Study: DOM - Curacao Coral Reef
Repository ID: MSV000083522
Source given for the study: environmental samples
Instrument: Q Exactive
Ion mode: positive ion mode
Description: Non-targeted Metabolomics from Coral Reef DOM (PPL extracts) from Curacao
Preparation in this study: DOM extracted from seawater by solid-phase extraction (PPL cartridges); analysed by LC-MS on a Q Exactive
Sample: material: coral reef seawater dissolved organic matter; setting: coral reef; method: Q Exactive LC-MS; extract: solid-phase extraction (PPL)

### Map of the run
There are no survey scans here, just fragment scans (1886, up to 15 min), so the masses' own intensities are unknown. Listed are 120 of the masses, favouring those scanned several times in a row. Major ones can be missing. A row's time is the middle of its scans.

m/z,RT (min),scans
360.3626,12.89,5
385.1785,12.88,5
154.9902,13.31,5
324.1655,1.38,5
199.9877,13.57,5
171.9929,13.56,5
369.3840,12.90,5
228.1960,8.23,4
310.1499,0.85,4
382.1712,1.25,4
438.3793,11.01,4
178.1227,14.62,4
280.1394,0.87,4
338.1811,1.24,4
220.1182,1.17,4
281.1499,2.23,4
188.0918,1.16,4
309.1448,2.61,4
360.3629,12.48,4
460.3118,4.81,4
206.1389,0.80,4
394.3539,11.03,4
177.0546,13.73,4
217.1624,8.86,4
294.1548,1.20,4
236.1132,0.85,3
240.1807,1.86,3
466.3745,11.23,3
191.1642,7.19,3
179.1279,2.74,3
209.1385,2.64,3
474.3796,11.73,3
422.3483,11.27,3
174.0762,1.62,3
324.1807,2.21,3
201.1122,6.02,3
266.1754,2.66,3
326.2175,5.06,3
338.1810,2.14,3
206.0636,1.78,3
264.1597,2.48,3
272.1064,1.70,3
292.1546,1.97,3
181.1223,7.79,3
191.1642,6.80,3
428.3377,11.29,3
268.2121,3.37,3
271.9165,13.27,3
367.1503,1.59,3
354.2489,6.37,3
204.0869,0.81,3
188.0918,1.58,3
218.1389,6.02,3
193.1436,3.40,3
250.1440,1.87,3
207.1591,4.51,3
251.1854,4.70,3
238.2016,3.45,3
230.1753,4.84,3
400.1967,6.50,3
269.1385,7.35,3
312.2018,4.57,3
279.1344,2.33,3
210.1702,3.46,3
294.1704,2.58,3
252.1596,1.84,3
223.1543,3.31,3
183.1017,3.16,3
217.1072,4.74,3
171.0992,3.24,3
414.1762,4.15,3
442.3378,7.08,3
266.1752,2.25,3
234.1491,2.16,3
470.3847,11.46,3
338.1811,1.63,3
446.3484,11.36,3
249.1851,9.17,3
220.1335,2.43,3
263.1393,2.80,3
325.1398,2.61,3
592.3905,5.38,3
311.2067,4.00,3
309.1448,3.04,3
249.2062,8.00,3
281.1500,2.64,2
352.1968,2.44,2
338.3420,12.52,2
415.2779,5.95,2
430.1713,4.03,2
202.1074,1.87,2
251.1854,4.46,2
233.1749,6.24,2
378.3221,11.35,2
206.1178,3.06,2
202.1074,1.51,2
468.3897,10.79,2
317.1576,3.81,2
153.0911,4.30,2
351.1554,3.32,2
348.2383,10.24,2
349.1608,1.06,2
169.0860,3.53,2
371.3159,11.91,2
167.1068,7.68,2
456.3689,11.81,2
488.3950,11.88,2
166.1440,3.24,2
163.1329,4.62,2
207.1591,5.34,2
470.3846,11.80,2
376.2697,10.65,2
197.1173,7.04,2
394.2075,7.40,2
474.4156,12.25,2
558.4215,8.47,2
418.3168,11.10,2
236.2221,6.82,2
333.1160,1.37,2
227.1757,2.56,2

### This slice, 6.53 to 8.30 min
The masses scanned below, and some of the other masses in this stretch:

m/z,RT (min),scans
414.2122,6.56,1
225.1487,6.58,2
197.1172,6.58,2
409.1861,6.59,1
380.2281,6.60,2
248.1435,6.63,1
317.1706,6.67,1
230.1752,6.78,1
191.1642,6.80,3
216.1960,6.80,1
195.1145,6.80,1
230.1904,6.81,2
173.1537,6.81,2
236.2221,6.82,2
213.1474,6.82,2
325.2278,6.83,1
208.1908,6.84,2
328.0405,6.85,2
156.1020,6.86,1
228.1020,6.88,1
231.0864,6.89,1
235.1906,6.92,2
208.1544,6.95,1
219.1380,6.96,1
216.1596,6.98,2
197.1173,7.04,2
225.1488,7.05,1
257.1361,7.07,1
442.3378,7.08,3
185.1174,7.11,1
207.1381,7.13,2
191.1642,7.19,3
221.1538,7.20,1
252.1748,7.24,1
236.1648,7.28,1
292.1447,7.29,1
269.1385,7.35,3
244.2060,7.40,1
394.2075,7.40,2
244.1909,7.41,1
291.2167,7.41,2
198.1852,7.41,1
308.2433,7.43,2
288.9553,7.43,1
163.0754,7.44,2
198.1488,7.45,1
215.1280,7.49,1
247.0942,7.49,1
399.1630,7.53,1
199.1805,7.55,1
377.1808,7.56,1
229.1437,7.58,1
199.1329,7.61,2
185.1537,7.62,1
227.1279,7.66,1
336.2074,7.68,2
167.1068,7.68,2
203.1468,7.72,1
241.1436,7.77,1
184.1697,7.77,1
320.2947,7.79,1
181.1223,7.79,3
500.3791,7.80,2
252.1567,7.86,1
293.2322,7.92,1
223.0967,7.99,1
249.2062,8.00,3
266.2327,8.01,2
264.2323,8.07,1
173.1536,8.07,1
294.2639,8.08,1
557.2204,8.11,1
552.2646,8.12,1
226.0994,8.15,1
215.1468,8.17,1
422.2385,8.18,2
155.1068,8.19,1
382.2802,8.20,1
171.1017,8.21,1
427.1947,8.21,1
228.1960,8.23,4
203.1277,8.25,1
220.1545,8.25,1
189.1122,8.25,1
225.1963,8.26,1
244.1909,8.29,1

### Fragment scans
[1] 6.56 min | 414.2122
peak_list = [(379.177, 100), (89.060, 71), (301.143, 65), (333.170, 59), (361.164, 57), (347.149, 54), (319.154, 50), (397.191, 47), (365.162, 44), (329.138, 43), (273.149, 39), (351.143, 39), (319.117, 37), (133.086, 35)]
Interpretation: Assigned product ions: 361.164 C20H25O6+, 333.170 C19H25O5+, 301.143 C18H21O4+, 89.060 C4H9O2+. Ion C20H32NO8+, likely [M+NH4]+ of C20H28O8; structure open.

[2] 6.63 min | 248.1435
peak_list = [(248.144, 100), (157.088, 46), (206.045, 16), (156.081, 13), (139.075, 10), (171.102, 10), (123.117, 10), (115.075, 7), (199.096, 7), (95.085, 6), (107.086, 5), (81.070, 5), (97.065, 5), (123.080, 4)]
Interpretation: Peaks explained: 156.081 C11H10N+, 107.086 C8H11+, 95.085 C7H11+. Tentative composition C18H18N+.

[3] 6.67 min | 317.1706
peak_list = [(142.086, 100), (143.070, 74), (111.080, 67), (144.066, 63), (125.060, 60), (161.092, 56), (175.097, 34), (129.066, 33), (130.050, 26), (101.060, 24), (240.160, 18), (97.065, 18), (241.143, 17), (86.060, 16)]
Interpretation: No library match. Candidate ion formulas, none certain: C14H25N2O6+ 0.65. If right, neutral C14H24N2O6, [M+H]+. If C14H25N2O6+: assigned product ions: 161.092 C6H13N2O3+, 144.066 C6H10NO3+, 143.070 C7H11O3+, 142.086 C7H12NO2+, 125.060 C7H9O2+, 111.080 C7H11O+.

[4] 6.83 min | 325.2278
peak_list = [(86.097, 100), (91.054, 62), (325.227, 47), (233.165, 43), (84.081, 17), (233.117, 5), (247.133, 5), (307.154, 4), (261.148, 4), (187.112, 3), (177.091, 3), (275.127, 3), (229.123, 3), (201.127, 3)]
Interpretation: Assigned product ions: 91.054 C7H7+, 86.097 C5H12N+. Likely Denatonium, CC[N+](CC)(CC(=O)Nc1c(C)cccc1C)Cc1ccccc1 or a close isomer (C21H29N2O, [M]+).
Chance of each structure for C21H29N2O [M]+: Denatonium, CC[N+](CC)(CC(=O)Nc1c(C)cccc1C)Cc1ccccc1 (0.46); none of these (0.54)

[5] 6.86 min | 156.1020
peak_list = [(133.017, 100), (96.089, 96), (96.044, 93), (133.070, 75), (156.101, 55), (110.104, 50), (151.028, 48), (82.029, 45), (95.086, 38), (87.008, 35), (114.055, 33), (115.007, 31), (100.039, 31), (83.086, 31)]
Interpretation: Fragments: 96.044 C5H6NO+, 95.086 C7H11+, 82.029 C4H4NO+. Ion C8H14NO2+, likely [M+H]+ of C8H13NO2; structure open.

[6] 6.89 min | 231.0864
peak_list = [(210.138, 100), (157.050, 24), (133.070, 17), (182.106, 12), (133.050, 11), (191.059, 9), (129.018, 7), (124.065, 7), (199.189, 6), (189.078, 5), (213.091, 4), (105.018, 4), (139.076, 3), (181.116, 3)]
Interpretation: Ion formula C10H15O6+; adduct and structure open. A better scan would help confirm this.

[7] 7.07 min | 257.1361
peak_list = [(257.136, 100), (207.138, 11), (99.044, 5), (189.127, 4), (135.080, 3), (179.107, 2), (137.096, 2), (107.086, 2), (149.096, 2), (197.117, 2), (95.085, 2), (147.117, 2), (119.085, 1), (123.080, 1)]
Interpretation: Ion C11H22NaO5+, likely [M+Na]+ of C11H22O5; structure open. This ion alone may not settle the call.

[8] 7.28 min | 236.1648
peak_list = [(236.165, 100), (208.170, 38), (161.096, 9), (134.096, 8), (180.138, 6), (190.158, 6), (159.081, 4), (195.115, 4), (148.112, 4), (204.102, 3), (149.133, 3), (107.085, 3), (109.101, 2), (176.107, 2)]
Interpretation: Fragments: 208.170 C13H22NO+, 180.138 C11H18NO+, 161.096 C11H13O+, 134.096 C9H12N+. Ion C14H22NO2+, likely [M+H]+ of C14H21NO2; structure open.

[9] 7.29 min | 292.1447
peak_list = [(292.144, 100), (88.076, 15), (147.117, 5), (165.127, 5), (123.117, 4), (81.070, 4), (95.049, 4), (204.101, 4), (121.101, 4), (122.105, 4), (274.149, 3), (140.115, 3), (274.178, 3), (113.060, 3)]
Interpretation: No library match. No formula scored well. Low-mass fragments fit 165.127 C11H17O+, 147.117 C11H15+, 123.117 C9H15+, 88.076 C4H10NO+, 81.070 C6H9+.

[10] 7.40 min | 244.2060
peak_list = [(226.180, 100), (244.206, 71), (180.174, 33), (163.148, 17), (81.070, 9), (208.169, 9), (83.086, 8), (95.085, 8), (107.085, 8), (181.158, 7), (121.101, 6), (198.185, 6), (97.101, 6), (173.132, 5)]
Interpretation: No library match. No formula scored well. Low-mass fragments fit 163.148 C12H19+, 107.085 C8H11+, 95.085 C7H11+, 83.086 C6H11+, 81.070 C6H9+.

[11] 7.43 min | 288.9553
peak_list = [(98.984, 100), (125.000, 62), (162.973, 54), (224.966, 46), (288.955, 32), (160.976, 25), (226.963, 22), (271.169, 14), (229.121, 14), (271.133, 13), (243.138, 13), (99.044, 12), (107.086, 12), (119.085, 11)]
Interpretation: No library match. No formula scored well.

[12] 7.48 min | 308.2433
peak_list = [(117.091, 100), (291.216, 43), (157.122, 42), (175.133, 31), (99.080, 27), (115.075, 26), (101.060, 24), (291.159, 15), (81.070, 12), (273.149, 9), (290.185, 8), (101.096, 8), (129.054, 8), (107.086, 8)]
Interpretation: Assigned product ions: 291.216 C15H31O5+, 117.091 C6H13O2+. Ion C15H34NO5+, likely [M+NH4]+ of C15H30O5; structure open.

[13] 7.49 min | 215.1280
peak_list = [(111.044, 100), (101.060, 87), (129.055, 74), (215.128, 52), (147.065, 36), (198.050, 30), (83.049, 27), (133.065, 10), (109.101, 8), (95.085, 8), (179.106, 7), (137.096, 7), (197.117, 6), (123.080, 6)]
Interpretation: Assigned ions: 111.044 C6H7O2+, 101.060 C5H9O2+. Ion C11H19O4+, likely [M+H]+ of C11H18O4; structure open.

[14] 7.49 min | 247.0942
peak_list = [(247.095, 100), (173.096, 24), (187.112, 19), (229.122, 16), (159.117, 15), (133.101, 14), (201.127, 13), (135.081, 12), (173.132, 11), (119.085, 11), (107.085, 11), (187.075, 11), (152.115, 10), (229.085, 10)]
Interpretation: Peaks explained: 173.096 C12H13O+, 135.081 C9H11O+, 133.101 C10H13+. Ion C12H16NaO4+, likely [M+Na]+ of C12H16O4; structure open.

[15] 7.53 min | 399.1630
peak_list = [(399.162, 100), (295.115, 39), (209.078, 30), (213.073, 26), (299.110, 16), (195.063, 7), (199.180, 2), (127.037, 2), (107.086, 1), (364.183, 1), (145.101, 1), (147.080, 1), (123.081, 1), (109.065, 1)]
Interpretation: Assigned ions: 299.110 C12H20NaO7+, 295.115 C13H20NaO6+, 213.073 C8H14NaO5+, 209.078 C9H14NaO4+, 195.063 C8H12NaO4+. Ion C17H28NaO9+, likely [M+Na]+ of C17H28O9; structure open. Likely class: Carboxylic acids and derivatives.
Chance of each structure for C17H28O9 [M+Na]+: COC(=O)CC(C)OC(=O)CC(C)OC(=O)CC(C)OC(=O)CC(C)O (in silico) (0.15); none of these (0.85)

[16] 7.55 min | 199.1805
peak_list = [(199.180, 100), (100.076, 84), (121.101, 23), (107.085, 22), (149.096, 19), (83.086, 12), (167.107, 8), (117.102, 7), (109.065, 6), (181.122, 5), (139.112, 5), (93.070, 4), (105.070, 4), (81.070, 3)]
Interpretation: Fragment formulas: 121.101 C9H13+, 117.102 C5H13N2O+, 109.065 C7H9O+, 107.085 C8H11+, 100.076 C5H10NO+, 83.086 C6H11+. Ion C11H23N2O+, likely [M+H]+ of C11H22N2O; structure open.

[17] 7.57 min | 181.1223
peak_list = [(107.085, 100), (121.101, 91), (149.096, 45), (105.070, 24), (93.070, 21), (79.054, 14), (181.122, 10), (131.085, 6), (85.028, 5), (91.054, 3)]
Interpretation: Assigned product ions: 121.101 C9H13+, 107.085 C8H11+. Ion formula C11H17O2+; adduct and structure open.

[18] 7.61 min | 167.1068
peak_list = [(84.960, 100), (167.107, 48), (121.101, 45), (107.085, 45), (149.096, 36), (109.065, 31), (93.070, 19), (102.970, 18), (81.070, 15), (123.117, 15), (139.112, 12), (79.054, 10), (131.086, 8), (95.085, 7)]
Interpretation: Assigned product ions: 149.096 C10H13O+, 121.101 C9H13+, 109.065 C7H9O+, 107.085 C8H11+. Ion formula C10H15O2+; adduct and structure open.

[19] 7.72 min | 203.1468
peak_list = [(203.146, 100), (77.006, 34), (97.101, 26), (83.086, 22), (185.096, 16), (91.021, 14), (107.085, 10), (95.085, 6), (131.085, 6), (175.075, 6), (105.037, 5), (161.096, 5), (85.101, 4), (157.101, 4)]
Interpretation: Assigned product ions: 97.101 C7H13+, 91.021 C3H7OS+, 83.086 C6H11+, 77.006 C2H5OS+. Ion C11H23OS+, likely [M+H]+ of C11H22OS; structure open.

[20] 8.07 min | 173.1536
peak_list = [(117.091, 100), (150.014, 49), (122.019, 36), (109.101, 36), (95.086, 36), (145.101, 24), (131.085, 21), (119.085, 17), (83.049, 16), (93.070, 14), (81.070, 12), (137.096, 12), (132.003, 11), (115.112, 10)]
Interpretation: Assigned ions: 117.091 C6H13O2+, 109.101 C8H13+, 95.086 C7H11+, 93.070 C7H9+, 83.049 C5H7O+, 81.070 C6H9+. Ion C10H21O2+, likely [M+H]+ of C10H20O2; structure open.

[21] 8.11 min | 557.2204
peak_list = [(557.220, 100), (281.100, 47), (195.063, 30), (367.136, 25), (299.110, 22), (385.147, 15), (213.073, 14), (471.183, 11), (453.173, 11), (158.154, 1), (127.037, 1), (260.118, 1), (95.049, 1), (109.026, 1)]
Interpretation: [M+Na]+ of C24H38O13, probably CC(O)CC(=O)OC(C)CC(=O)OC(C)CC(=O)OC(C)CC(=O)OC(C)CC(=O)OC(C)CC(=O)O. Likely class: Carboxylic acids and derivatives.
Chance of each structure for C24H38O13 [M+Na]+: CC(O)CC(=O)OC(C)CC(=O)OC(C)CC(=O)OC(C)CC(=O)OC(C)CC(=O)OC(C)CC(=O)O (0.79); none of these (0.21)

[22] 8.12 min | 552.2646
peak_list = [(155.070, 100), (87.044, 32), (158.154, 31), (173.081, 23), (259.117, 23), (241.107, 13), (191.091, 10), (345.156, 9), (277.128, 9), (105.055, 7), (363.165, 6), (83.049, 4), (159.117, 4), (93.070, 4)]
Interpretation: Comes out with scan 21, and the two masses fit one molecule, C24H38O13, as [M+Na]+ there and [M+NH4]+ here. That would make the ion C24H42NO13+.

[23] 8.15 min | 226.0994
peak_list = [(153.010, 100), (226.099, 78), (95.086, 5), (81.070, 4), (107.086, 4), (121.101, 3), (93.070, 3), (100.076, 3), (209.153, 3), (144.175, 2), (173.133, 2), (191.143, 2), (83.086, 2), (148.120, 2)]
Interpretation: Fragment formulas: 153.010 C8H6ClO+, 95.086 C7H11+, 81.070 C6H9+. Ion formula C12H17ClNO+; adduct and structure open. Likely class: Benzene and substituted derivatives.

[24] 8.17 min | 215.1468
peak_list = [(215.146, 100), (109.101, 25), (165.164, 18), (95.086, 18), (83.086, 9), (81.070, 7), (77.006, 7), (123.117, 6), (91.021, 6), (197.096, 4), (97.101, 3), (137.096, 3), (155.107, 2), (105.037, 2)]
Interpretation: Ion C12H23OS+, likely [M+H]+ of C12H22OS; structure open.

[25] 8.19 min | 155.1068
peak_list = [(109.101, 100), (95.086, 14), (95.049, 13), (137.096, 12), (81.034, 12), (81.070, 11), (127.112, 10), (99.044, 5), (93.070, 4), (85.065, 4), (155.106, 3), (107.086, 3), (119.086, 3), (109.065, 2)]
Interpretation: Ion C9H15O2+, likely [M+H]+ of C9H14O2; structure open.
Chance of each structure for C9H14O2 [M+H]+: 2-nonen-4-olide, CCCCCC1C=CC(=O)O1 (0.43); 2-butan-2-yl-2,3-dihydropyran-6-one, CCC(C)C1CC=CC(=O)O1 (0.05); 2-butyl-3-methyl-2H-furan-5-one, CCCCC1OC(=O)C=C1C (0.03); none of these (0.49)

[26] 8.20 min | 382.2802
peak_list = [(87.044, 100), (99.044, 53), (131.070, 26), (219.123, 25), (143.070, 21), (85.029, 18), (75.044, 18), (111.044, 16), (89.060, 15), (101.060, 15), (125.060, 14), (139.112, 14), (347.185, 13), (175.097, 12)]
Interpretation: Assigned ions: 143.070 C7H11O3+, 131.070 C6H11O3+, 99.044 C5H7O2+, 87.044 C4H7O2+. Ion C18H40NO7+, likely [M+NH4]+ of C18H36O7; structure open.

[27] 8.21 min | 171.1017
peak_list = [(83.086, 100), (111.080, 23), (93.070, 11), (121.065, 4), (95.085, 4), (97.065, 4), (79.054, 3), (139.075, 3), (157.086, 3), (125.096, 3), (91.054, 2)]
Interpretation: Assigned ions: 111.080 C7H11O+, 93.070 C7H9+, 83.086 C6H11+. Ion formula C9H15O3+; adduct and structure open. May be an in-source fragment.

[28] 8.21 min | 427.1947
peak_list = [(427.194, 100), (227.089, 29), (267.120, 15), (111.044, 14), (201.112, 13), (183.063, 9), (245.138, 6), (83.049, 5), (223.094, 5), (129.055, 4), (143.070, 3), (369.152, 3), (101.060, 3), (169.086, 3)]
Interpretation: Assigned ions: 267.120 C12H20NaO5+, 245.138 C12H21O5+, 227.089 C9H16NaO5+, 201.112 C10H17O4+, 183.063 C7H12NaO4+, 111.044 C6H7O2+. Ion C19H32NaO9+, likely [M+Na]+ of C19H32O9; structure open.

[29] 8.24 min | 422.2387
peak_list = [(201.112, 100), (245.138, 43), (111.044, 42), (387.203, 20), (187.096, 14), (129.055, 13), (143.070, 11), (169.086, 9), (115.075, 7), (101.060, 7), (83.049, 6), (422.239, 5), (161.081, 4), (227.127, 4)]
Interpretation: Appears at about the same time as scan 28, and together they fit one molecule, C19H32O9, as [M+Na]+ there and [M+NH4]+ here. So this ion is probably C19H36NO9+.

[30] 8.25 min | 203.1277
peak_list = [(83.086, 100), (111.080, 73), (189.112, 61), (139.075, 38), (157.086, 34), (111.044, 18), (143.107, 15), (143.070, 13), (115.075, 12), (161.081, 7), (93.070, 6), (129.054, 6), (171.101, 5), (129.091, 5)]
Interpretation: Assigned product ions: 111.080 C7H11O+, 83.086 C6H11+. Ion C10H19O4+, likely [M+H]+ of C10H18O4; structure open. Likely class: Fatty Acyls.
Chance of each structure for C10H18O4 [M+H]+: 8-ethoxy-8-oxooctanoic acid, CCOC(=O)CCCCCCC(=O)O (0.18); Dimethyl suberate, COC(=O)CCCCCCC(=O)OC (0.13); Sebacic acid, O=C(O)CCCCCCCCC(=O)O (0.09); COC(=O)CCCCCCCC(=O)O (0.08); none of these (0.52)

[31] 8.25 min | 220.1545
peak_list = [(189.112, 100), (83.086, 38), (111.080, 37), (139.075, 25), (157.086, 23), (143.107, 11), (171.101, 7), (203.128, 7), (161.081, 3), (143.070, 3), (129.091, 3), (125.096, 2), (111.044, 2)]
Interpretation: Comes out with scan 30, and together they fit one molecule, C10H18O4, as [M+H]+ there and [M+NH4]+ here. The ion is then C10H22NO4+.
Chance of each structure for C10H18O4 [M+NH4]+: Dimethyl suberate, COC(=O)CCCCCCC(=O)OC (0.43); COC(=O)CCCCCCCC(=O)O (0.04); Sebacic acid, O=C(O)CCCCCCCCC(=O)O (0.03); none of these (0.50)

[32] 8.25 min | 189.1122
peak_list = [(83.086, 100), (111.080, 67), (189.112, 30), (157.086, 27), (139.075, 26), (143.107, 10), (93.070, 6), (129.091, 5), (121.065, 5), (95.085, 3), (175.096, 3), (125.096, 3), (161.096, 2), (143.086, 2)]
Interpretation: Ion formula C9H17O4+; adduct and structure open.

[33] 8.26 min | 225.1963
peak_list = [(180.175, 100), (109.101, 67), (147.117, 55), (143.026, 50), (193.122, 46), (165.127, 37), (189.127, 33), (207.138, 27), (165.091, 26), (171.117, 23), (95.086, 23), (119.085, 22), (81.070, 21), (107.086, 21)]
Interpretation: Ion formula C13H25N2O+; adduct and structure open. A better scan would help confirm this.

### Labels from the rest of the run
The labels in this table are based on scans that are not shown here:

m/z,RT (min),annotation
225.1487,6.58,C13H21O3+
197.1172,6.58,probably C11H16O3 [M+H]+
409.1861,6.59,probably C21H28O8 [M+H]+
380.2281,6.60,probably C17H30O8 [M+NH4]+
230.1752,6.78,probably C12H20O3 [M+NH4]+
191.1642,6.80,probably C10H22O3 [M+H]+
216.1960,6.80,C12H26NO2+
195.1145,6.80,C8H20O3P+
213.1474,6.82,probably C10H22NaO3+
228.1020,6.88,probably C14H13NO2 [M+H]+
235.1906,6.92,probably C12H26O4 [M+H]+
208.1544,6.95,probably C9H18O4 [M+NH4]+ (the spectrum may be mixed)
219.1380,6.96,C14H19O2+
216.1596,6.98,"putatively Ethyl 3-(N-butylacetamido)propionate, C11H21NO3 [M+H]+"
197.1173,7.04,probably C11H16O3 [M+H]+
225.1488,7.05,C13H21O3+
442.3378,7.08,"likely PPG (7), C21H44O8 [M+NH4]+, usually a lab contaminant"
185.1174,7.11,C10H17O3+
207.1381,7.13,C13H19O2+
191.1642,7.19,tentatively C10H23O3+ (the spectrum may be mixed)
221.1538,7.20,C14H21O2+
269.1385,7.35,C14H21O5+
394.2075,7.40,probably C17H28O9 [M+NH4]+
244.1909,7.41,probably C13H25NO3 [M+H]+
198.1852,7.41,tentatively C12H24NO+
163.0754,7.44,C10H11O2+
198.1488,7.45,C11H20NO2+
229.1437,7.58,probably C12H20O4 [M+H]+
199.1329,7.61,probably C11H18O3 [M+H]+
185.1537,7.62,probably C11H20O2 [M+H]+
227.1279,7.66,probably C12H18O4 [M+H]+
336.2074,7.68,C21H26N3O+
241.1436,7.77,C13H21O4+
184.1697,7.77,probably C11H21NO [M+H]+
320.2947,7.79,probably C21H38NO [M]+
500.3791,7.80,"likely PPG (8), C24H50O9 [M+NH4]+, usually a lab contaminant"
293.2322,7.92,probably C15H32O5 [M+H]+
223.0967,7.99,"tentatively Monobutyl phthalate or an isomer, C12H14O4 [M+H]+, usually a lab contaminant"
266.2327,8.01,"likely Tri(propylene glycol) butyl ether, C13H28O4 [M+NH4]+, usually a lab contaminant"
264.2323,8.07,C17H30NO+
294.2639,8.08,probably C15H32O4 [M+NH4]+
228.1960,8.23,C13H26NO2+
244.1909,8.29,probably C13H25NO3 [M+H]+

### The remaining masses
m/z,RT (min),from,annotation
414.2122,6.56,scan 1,probably C20H28O8 [M+NH4]+
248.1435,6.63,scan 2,tentatively C18H18N+
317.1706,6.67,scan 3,unassigned
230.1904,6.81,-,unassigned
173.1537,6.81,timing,probably [M+H-H2O]+ of the molecule that gives 191.1642 (C10H22O3)
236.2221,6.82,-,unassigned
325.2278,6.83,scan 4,"likely Denatonium or an isomer, C21H29N2O [M]+, usually a lab contaminant"
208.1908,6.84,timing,probably [M+NH4]+ of the molecule that gives 191.1642 (C10H22O3)
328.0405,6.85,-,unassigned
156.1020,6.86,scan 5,probably C8H13NO2 [M+H]+
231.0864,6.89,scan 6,probably C10H15O6+
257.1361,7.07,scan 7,probably C11H22O5 [M+Na]+
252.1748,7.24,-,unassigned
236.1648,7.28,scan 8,probably C14H21NO2 [M+H]+
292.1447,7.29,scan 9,unassigned
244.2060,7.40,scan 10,unassigned
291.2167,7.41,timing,probably [M+H]+ of the molecule that gives 308.2433 (C15H30O5)
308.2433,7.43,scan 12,probably C15H30O5 [M+NH4]+
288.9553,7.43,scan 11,unassigned
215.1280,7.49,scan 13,probably C11H18O4 [M+H]+
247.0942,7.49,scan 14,probably C12H16O4 [M+Na]+
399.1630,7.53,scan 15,probably C17H28O9 [M+Na]+
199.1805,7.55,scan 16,probably C11H22N2O [M+H]+
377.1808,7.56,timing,probably [M+H]+ of the molecule that gives 399.1630 (C17H28O9)
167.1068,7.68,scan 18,C10H15O2+
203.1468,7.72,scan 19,probably C11H22OS [M+H]+
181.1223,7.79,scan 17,C11H17O2+
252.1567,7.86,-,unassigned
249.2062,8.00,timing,"probably [M+H]+ of the molecule that gives 266.2327 (likely Tri(propylene glycol) butyl ether), usually a lab contaminant"
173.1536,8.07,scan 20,probably C10H20O2 [M+H]+
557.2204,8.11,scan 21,"likely CC(O)CC(=O)OC(C)CC(=O)OC(C)CC(=O)OC(C)CC(=O)OC(C)CC(=O)OC(C)CC(=O)O, C24H38O13 [M+Na]+, usually a lab contaminant"
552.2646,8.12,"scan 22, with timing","probably [M+NH4]+ of the molecule that gives 557.2204 (C24H38O13), usually a lab contaminant"
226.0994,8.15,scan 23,C12H17ClNO+
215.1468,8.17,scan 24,probably C12H22OS [M+H]+
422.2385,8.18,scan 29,probably C19H32O9 [M+NH4]+
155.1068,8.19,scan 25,probably C9H14O2 [M+H]+
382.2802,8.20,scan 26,probably C18H36O7 [M+NH4]+
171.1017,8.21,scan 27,C9H15O3+
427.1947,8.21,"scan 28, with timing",probably [M+Na]+ of the molecule that gives 422.2385 (C19H32O9)
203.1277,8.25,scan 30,probably C10H18O4 [M+H]+
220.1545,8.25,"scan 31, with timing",probably [M+NH4]+ of the molecule that gives 203.1277 (C10H18O4)
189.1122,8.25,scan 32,C9H17O4+
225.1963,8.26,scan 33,probably C13H25N2O+

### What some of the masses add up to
- At 6.80 min, 3 masses probably come from one molecule, C10H22O3: 191.1642 [M+H]+, 208.1908 [M+NH4]+ and 173.1537 [M+H-H2O]+.
- At 7.43 min, 2 masses probably come from one molecule, C15H30O5: 308.2433 [M+NH4]+ and 291.2167 [M+H]+.
- At 7.53 min, 2 masses probably come from one molecule, C17H28O9: 399.1630 [M+Na]+ and 377.1808 [M+H]+.
- At 8.01 min, 2 masses probably come from one molecule, likely Tri(propylene glycol) butyl ether (C13H28O4), usually a lab contaminant: 266.2327 [M+NH4]+ and 249.2062 [M+H]+.
- At 8.11 min, 2 masses probably come from one molecule, likely CC(O)CC(=O)OC(C)CC(=O)OC(C)CC(=O)OC(C)CC(=O)OC(C)CC(=O)OC(C)CC(=O)O (C24H38O13), usually a lab contaminant: 557.2204 [M+Na]+ and 552.2646 [M+NH4]+.
- At 8.18 min, 2 masses probably come from one molecule, C19H32O9: 422.2385 [M+NH4]+ and 427.1947 [M+Na]+.
- At 8.25 min, 2 masses probably come from one molecule, C10H18O4: 203.1277 [M+H]+ and 220.1545 [M+NH4]+.